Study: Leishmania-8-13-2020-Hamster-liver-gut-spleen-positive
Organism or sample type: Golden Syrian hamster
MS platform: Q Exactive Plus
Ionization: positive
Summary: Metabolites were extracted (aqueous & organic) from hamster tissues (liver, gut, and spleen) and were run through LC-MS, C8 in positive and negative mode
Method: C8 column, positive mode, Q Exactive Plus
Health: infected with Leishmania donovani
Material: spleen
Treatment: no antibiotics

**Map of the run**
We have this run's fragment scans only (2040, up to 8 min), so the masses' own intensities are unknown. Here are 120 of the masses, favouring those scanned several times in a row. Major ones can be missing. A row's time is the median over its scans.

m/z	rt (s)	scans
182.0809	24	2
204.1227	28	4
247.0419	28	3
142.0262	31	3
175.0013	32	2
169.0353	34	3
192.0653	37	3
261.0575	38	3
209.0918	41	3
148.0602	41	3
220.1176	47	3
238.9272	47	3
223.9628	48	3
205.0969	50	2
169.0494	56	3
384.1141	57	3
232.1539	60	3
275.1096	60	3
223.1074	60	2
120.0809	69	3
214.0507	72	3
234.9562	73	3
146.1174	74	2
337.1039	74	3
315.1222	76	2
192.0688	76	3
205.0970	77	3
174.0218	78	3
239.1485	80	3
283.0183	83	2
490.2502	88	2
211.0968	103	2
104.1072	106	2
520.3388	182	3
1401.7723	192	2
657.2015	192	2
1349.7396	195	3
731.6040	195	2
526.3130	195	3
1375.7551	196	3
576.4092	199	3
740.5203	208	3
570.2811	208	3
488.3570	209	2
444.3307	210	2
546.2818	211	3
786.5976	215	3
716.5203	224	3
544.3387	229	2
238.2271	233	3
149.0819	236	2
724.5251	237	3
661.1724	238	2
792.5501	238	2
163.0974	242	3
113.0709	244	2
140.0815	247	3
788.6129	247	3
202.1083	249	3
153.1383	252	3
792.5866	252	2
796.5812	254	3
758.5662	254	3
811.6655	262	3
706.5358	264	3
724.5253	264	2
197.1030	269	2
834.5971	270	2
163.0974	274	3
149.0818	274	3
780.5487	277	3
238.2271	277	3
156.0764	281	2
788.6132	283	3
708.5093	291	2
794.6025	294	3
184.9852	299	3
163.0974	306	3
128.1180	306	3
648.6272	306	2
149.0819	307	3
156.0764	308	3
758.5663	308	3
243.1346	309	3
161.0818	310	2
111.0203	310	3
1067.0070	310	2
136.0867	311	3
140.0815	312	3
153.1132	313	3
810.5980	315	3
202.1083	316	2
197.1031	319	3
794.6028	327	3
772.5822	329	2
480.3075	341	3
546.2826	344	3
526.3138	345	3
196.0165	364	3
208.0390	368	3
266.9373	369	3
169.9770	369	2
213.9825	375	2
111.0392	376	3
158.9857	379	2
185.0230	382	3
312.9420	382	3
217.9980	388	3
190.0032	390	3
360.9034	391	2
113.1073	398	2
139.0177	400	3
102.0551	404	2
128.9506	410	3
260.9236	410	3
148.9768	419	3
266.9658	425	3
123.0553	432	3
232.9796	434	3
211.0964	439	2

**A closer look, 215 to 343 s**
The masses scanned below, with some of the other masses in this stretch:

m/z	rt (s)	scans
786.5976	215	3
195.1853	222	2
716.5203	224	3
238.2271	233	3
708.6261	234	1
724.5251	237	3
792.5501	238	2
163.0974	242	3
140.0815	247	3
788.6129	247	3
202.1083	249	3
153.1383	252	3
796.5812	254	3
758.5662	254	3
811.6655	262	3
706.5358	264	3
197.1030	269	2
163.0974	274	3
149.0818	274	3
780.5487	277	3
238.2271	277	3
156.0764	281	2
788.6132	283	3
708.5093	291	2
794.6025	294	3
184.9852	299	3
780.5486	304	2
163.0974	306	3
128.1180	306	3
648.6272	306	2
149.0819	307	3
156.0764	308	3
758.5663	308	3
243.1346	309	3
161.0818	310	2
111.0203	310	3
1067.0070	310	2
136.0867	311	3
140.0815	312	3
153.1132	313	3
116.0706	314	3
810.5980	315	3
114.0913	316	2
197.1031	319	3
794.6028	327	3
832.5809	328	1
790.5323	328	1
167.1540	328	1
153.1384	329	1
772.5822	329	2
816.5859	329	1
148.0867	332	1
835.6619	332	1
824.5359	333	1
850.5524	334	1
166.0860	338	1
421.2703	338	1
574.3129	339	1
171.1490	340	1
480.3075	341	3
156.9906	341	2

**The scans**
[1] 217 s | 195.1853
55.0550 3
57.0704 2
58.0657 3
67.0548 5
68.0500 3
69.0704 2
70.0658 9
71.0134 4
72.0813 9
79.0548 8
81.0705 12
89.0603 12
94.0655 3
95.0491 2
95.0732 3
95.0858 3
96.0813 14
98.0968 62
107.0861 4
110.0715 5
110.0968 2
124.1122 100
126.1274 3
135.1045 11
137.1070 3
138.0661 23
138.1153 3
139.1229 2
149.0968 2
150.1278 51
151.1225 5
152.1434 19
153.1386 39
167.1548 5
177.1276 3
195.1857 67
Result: Ion formula C12H23N2+; adduct and structure open.
Peaks:
  195.1857 C12H23N2+ precursor
  167.1548 C10H19N2+ (loss of C2H4)
  153.1386 C9H17N2+ (loss of C3H6)
  152.1434 C10H18N+ (loss of C2H5N)
  151.1225 C9H15N2+ (loss of C3H8)
  150.1278 C10H16N+ (loss of C2H7N)
  135.1045 C9H13N+•
  124.1122 C8H14N+ (loss of C4H9N)
  107.0861 C8H11+ (loss of C4H12N2)
  98.0968 C6H12N+ (loss of C6H11N)
  96.0813 C6H10N+ (loss of C6H13N)
  81.0705 C6H9+
  79.0548 C6H7+
  72.0813 C4H10N+
  70.0658 C4H8N+
  67.0548 C5H7+

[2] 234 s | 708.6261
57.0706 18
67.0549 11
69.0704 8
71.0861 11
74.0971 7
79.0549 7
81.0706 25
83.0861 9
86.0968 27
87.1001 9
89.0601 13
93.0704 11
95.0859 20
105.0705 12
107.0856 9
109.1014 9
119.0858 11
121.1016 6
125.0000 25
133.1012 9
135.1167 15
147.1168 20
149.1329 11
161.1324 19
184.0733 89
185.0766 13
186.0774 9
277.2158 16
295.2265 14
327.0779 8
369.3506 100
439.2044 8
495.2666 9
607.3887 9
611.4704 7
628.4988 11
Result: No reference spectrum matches. No formula scored well. Fragments with one fitting formula: 161.1324 C12H17+, 149.1329 C11H17+, 147.1168 C11H15+, 135.1167 C10H15+, 133.1012 C10H13+, 121.1016 C9H13+, 119.0858 C9H11+, 109.1014 C8H13+, 107.0856 C8H11+, 105.0705 C8H9+, 95.0859 C7H11+, 93.0704 C7H9+, 89.0601 C4H9O2+, 86.0968 C5H12N+, 83.0861 C6H11+, 81.0706 C6H9+, 79.0549 C6H7+, 74.0971 C4H12N+, 71.0861 C5H11+, 69.0704 C5H9+, 67.0549 C5H7+, 57.0706 C4H9+.

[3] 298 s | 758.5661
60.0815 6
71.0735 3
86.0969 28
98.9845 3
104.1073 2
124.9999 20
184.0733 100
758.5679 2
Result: Lipid: PC 34:2 (C42H80NO8P, [M+H]+).
Peaks:
  758.5679 C42H81NO8P+ precursor
  184.0733 C5H15NO4P+
  124.9999 C2H6O4P+
  86.0969 C5H12N+
  60.0815 C3H10N+

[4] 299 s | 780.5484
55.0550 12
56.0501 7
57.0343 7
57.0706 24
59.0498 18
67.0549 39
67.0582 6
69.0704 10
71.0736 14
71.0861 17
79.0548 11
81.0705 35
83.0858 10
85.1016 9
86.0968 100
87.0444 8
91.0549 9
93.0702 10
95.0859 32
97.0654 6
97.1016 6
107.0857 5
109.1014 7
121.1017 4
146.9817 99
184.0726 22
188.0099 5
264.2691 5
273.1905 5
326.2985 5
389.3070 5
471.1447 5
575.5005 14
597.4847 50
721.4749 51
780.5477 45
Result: Appears at about the same time as scan 3, and together they fit one molecule, C42H80NO8P, as [M+H]+ there and [M+Na]+ here. That would make the ion C42H80NNaO8P+.
Peaks:
  780.5477 C42H80NNaO8P+ precursor
  575.5005 C35H68NaO4+
  389.3070 C25H41O3+
  264.2691 C18H34N+
  146.9817 C2H5NaO4P+
  121.1017 C9H13+
  109.1014 C8H13+
  107.0857 C8H11+
  97.1016 C7H13+
  97.0654 C6H9O+
  95.0859 C7H11+
  93.0702 C7H9+
  91.0549 C7H7+
  87.0444 C4H7O2+
  86.0968 C5H12N+
  85.1016 C6H13+
  83.0858 C6H11+
  81.0705 C6H9+
  79.0548 C6H7+
  71.0861 C5H11+
  69.0704 C5H9+
  67.0549 C5H7+
  59.0498 C3H7O+
  57.0706 C4H9+
  57.0343 C3H5O+
  56.0501 C3H6N+
  55.0550 C4H7+

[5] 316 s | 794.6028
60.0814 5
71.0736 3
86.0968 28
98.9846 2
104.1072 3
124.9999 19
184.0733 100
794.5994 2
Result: ether phosphatidylcholine; PC O-38:5; C46H84NO7P; [M+H]+.
Peaks:
  794.5994 C46H85NO7P+ precursor
  184.0733 C5H15NO4P+
  124.9999 C2H6O4P+
  86.0968 C5H12N+
  60.0814 C3H10N+

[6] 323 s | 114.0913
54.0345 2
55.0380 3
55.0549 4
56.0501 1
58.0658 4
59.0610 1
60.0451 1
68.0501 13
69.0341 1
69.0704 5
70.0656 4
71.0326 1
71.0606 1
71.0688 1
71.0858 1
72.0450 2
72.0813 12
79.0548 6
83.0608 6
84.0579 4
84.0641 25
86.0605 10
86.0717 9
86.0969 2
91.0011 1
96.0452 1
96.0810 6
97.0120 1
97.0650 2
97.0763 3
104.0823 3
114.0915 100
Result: Ion formula C6H12NO+; adduct and structure open.
Peaks:
  114.0915 C6H12NO+ precursor
  97.0650 C6H9O+ (loss of NH3)
  96.0810 C6H10N+ (loss of H2O)
  86.0969 C5H12N+ (loss of CO)
  86.0605 C4H8NO+ (loss of C2H4)
  79.0548 C6H7+ (loss of H2O + NH3)
  72.0813 C4H10N+ (loss of C2H2O)
  72.0450 C3H6NO+ (loss of C3H6)
  70.0656 C4H8N+ (loss of C2H4O)
  69.0704 C5H9+ (loss of CH3NO)
  69.0341 C4H5O+ (loss of C2H7N)
  68.0501 C4H6N+ (loss of C2H6O)
  58.0658 C3H8N+ (loss of C3H4O)
  56.0501 C3H6N+ (loss of C3H6O)
  55.0549 C4H7+ (loss of C2H5NO)
  54.0345 C3H4N+ (loss of C3H8O)

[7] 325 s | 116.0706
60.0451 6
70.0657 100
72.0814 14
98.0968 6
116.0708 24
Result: Likely Proline, O=C(O)C1CCCN1 (C5H9NO2, [M+H]+). Class: Carboxylic acids and derivatives.
Peaks:
  116.0708 C5H10NO2+ precursor
  72.0814 C4H10N+ (loss of CO2)
  70.0657 C4H8N+ pyrrolinium (proline/pyrrolidine immonium)
  60.0451 C2H6NO+ (loss of C3H4O)
Chance of each structure for C5H9NO2 [M+H]+:
  Proline, O=C(O)C1CCCN1, p=0.81
  not listed, p=0.19

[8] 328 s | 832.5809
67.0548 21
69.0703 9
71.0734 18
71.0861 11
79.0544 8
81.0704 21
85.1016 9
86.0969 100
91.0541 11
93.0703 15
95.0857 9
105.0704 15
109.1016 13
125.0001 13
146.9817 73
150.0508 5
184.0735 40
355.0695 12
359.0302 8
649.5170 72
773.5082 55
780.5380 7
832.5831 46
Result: Ion C46H84NNaO8P+, likely [M+Na]+ of C46H84NO8P; structure open. Class: Glycerophospholipids.
Peaks:
  832.5831 C46H84NNaO8P+ precursor
  773.5082 C43H75NaO8P+ (loss of C3H9N)
  146.9817 C2H5NaO4P+
  109.1016 C8H13+
  105.0704 C8H9+
  95.0857 C7H11+
  93.0703 C7H9+
  91.0541 C7H7+
  86.0969 C5H12N+
  85.1016 C6H13+
  81.0704 C6H9+
  79.0544 C6H7+
  71.0861 C5H11+
  69.0703 C5H9+
  67.0548 C5H7+

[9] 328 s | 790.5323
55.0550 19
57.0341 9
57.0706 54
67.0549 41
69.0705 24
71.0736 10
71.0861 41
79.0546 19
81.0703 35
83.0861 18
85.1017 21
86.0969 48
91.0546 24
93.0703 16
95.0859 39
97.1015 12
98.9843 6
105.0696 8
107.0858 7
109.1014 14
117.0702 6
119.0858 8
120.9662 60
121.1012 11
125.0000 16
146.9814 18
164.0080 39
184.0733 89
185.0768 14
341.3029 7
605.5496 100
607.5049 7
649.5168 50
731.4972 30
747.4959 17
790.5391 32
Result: Tentative composition C45H77NO8P+. A better scan would help confirm this.
Peaks:
  790.5391 C45H77NO8P+ precursor
  747.4959 C43H72O8P+ (loss of C2H5N)
  605.5496 C39H73O4+
  184.0733 C5H15NO4P+
  125.0000 C2H6O4P+
  121.1012 C9H13+
  119.0858 C9H11+
  117.0702 C9H9+
  109.1014 C8H13+
  107.0858 C8H11+
  105.0696 C8H9+
  98.9843 H4O4P+
  97.1015 C7H13+
  95.0859 C7H11+
  93.0703 C7H9+
  91.0546 C7H7+
  86.0969 C5H12N+
  85.1017 C6H13+
  83.0861 C6H11+
  81.0703 C6H9+
  79.0546 C6H7+
  71.0861 C5H11+
  69.0705 C5H9+
  67.0549 C5H7+
  57.0706 C4H9+
  57.0341 C3H5O+
  55.0550 C4H7+

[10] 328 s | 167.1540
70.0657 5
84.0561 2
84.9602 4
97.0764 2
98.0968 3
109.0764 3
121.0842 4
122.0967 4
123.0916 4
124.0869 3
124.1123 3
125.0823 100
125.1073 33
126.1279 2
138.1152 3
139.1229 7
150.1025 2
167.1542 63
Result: Tentative composition C10H19N2+. Some main peaks are unassigned, so the spectrum may be mixed.

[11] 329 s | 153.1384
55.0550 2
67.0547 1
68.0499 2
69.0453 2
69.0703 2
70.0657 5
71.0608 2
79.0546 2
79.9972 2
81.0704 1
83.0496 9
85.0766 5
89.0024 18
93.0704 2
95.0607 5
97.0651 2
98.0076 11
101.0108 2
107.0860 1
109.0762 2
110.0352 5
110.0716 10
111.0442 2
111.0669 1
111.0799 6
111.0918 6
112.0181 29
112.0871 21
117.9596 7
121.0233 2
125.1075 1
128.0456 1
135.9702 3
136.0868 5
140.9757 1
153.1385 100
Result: Ion formula C9H17N2+; adduct and structure open. Another ion of the same compound would help confirm this.

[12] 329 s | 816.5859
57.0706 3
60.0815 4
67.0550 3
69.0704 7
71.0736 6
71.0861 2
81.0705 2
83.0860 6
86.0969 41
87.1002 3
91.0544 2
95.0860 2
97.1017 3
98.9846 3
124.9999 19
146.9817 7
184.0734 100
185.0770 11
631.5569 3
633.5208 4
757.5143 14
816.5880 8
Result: This mass peaks at the same time as that of scan 5, and the two masses fit one molecule, C46H84NO7P, as [M+H]+ there and [M+Na]+ here. The ion is then C46H84NNaO7P+.
Peaks:
  816.5880 C46H84NNaO7P+ precursor
  757.5143 C43H75NaO7P+ (loss of C3H9N)
  146.9817 C2H5NaO4P+
  86.0969 C5H12N+
  83.0860 C6H11+
  69.0704 C5H9+
  60.0815 C3H10N+

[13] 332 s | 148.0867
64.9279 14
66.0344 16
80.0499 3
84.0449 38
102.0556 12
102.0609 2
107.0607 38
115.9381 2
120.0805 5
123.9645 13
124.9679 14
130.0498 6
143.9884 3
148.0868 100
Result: Ion formula C8H10N3+; adduct and structure open.

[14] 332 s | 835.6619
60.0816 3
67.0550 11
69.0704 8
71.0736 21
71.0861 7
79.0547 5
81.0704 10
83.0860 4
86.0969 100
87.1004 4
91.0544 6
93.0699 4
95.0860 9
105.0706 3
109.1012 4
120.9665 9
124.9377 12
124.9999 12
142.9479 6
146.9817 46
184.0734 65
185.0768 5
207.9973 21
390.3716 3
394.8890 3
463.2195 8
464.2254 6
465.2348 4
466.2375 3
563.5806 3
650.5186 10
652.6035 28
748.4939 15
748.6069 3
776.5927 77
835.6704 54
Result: Ion C47H93N2NaO6P+, likely [M+Na]+ of C47H93N2O6P; structure open. Class: Sphingolipids.
Peaks:
  835.6704 C47H93N2NaO6P+ precursor
  776.5927 C44H84NNaO6P+ (loss of C3H9N)
  146.9817 C2H5NaO4P+
  95.0860 C7H11+
  93.0699 C7H9+
  91.0544 C7H7+
  86.0969 C5H12N+
  81.0704 C6H9+
  79.0547 C6H7+
  71.0861 C5H11+
  69.0704 C5H9+
  67.0550 C5H7+

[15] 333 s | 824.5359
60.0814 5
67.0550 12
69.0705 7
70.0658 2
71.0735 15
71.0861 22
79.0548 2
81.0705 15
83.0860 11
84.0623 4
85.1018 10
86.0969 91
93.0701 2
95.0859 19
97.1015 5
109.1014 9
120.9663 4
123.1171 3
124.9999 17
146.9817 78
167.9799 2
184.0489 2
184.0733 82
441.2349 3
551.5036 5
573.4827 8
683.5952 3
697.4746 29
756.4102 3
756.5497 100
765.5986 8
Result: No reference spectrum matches. No formula scored well. Fragments with one fitting formula: 109.1014 C8H13+, 95.0859 C7H11+, 86.0969 C5H12N+, 85.1018 C6H13+, 83.0860 C6H11+, 81.0705 C6H9+, 71.0861 C5H11+, 69.0705 C5H9+, 67.0550 C5H7+.

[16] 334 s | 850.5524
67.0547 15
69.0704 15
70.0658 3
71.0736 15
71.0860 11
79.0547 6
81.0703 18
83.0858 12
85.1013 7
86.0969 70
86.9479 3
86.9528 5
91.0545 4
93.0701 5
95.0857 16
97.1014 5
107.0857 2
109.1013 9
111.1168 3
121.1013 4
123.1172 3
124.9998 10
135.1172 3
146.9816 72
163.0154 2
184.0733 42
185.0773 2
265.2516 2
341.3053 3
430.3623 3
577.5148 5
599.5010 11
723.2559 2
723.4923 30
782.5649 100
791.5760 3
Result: Tentative composition C47H81NO10P+. The call may need more than this one scan.
Peaks:
  184.0733 C5H15NO4P+
  124.9998 C2H6O4P+
  121.1013 C9H13+
  109.1013 C8H13+
  97.1014 C7H13+
  95.0857 C7H11+
  93.0701 C7H9+
  86.0969 C5H12N+
  85.1013 C6H13+
  83.0858 C6H11+
  81.0703 C6H9+
  79.0547 C6H7+
  71.0860 C5H11+
  69.0704 C5H9+
  67.0547 C5H7+

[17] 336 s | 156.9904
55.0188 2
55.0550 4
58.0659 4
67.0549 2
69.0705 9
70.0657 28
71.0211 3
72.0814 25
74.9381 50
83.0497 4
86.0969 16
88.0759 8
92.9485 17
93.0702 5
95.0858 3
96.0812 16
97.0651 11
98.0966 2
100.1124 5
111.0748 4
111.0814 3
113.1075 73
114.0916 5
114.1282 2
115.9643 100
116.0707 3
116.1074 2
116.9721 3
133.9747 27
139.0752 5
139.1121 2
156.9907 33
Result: Likely inorganic or metal-containing ion. A better scan would help confirm this.

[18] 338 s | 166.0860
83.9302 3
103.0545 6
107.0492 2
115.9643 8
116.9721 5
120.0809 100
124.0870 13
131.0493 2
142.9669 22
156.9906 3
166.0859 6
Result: Likely Phenylalanine, NC(Cc1ccccc1)C(=O)O (C9H11NO2, [M+H]+). Class: Carboxylic acids and derivatives.
Peaks:
  166.0859 C9H12NO2+ precursor
  120.0809 C8H10N+ phenylalanine immonium
  103.0545 C8H7+ (loss of CH5NO2)
Chance of each structure for C9H11NO2 [M+H]+:
  Phenylalanine, NC(Cc1ccccc1)C(=O)O, p=0.89
  not listed, p=0.11

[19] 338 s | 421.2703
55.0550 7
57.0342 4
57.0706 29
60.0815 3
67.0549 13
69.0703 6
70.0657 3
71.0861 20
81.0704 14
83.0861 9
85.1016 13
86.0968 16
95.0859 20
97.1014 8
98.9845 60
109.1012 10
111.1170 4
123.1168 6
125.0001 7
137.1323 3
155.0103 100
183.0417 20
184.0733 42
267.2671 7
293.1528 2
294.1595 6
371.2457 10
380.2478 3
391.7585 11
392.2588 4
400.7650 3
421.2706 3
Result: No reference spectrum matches. No formula scored well. Fragments with one fitting formula: 123.1168 C9H15+, 109.1012 C8H13+, 97.1014 C7H13+, 95.0859 C7H11+, 86.0968 C5H12N+, 85.1016 C6H13+, 83.0861 C6H11+, 81.0704 C6H9+, 71.0861 C5H11+, 69.0703 C5H9+, 67.0549 C5H7+, 57.0706 C4H9+, 55.0550 C4H7+.

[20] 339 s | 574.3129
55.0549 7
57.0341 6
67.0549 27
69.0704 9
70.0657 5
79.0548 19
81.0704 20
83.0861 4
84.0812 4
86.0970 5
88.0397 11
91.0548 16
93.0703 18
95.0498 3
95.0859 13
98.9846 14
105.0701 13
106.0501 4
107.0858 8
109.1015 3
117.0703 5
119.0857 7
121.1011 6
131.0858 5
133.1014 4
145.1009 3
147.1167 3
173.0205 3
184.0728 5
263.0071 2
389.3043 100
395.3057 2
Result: Probably LPS 22:4, C28H48NO9P, as [M+H]+.
Peaks:
  389.3043 C25H41O3+
  184.0728 C5H15NO4P+
  131.0858 C10H11+
  121.1011 C9H13+
  119.0857 C9H11+
  117.0703 C9H9+
  107.0858 C8H11+
  106.0501 C3H8NO3+
  105.0701 C8H9+
  98.9846 H4O4P+
  95.0859 C7H11+
  93.0703 C7H9+
  91.0548 C7H7+
  88.0397 C3H6NO2+
  86.0970 C5H12N+
  81.0704 C6H9+
  79.0548 C6H7+
  70.0657 C4H8N+
  69.0704 C5H9+
  67.0549 C5H7+
  57.0341 C3H5O+
  55.0549 C4H7+

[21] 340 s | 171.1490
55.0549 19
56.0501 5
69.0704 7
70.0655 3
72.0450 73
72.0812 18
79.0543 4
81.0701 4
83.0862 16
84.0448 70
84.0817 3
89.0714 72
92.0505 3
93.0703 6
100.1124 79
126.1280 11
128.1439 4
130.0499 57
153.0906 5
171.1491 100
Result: Ion C9H19N2O+, likely [M+H]+ of C9H18N2O; structure open.
Peaks:
  171.1491 C9H19N2O+ precursor
  128.1439 C8H18N+ (loss of HNCO)
  126.1280 C8H16N+ (loss of CH3NO)
  100.1124 C6H14N+ (loss of C3H5NO)
  93.0703 C7H9+
  89.0714 C3H9N2O+ (loss of C6H10)
  84.0448 C4H6NO+ (loss of C5H13N)
  83.0862 C6H11+ (loss of C3H8N2O)
  81.0701 C6H9+ (loss of C3H10N2O)
  79.0543 C6H7+
  72.0812 C4H10N+ (loss of C5H9NO)
  72.0450 C3H6NO+ (loss of C6H13N)
  69.0704 C5H9+
  56.0501 C3H6N+
  55.0549 C4H7+

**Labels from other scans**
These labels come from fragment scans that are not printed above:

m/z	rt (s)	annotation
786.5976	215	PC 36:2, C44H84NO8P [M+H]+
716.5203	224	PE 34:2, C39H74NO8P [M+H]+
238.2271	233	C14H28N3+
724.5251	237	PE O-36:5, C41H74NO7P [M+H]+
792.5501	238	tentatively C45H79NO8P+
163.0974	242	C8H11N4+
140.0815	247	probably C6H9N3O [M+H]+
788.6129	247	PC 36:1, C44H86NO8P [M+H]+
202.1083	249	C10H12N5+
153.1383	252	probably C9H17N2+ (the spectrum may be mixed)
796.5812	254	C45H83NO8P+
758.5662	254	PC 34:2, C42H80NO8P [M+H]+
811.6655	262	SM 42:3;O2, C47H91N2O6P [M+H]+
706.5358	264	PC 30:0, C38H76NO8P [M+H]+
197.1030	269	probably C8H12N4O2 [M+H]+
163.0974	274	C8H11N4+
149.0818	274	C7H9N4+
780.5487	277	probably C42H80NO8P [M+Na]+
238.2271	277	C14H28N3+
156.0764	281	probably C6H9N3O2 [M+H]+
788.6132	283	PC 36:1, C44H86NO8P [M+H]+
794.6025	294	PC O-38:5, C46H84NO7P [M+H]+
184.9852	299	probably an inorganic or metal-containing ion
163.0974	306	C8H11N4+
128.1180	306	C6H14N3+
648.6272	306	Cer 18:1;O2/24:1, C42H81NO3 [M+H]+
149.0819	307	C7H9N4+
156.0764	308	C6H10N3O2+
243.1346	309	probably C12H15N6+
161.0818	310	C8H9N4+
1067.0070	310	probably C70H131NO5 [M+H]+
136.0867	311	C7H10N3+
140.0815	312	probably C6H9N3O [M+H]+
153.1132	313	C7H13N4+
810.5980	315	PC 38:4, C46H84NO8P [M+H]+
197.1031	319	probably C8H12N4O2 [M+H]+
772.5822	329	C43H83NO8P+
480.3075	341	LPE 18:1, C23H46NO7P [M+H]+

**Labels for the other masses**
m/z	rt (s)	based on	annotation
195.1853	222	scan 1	C12H23N2+
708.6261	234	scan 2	unassigned
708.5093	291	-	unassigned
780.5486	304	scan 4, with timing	probably [M+Na]+ of the molecule that gives 758.5663 (PC 34:2)
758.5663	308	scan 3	PC 34:2, C42H80NO8P [M+H]+
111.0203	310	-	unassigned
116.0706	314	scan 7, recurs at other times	likely Proline, C5H9NO2 [M+H]+ (perhaps background, or a peak's tail)
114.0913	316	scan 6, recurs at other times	C6H12NO+ (perhaps background, or a peak's tail)
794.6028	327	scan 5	PC O-38:5, C46H84NO7P [M+H]+
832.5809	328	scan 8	probably C46H84NO8P [M+Na]+
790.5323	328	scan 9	tentatively C45H77NO8P+
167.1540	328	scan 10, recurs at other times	tentatively C10H19N2+ (the spectrum may be mixed) (perhaps background, or a peak's tail)
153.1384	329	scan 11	probably C9H17N2+
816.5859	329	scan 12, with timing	probably [M+Na]+ of the molecule that gives 794.6028 (PC O-38:5)
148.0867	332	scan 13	probably C8H10N3+
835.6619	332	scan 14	probably C47H93N2O6P [M+Na]+
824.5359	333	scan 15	unassigned
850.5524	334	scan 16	tentatively C47H81NO10P+
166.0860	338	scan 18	likely Phenylalanine, C9H11NO2 [M+H]+
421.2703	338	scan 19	unassigned
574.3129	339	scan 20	likely LPS 22:4, C28H48NO9P [M+H]+
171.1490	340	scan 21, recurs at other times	probably C9H18N2O [M+H]+ (perhaps background, or a peak's tail)
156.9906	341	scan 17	probably an inorganic or metal-containing ion

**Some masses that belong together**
- At 308 s, 2 masses probably come from one molecule, PC 34:2 (C42H80NO8P): 758.5663 [M+H]+ and 780.5486 [M+Na]+.
- At 327 s, 2 masses probably come from one molecule, PC O-38:5 (C46H84NO7P): 794.6028 [M+H]+ and 816.5859 [M+Na]+.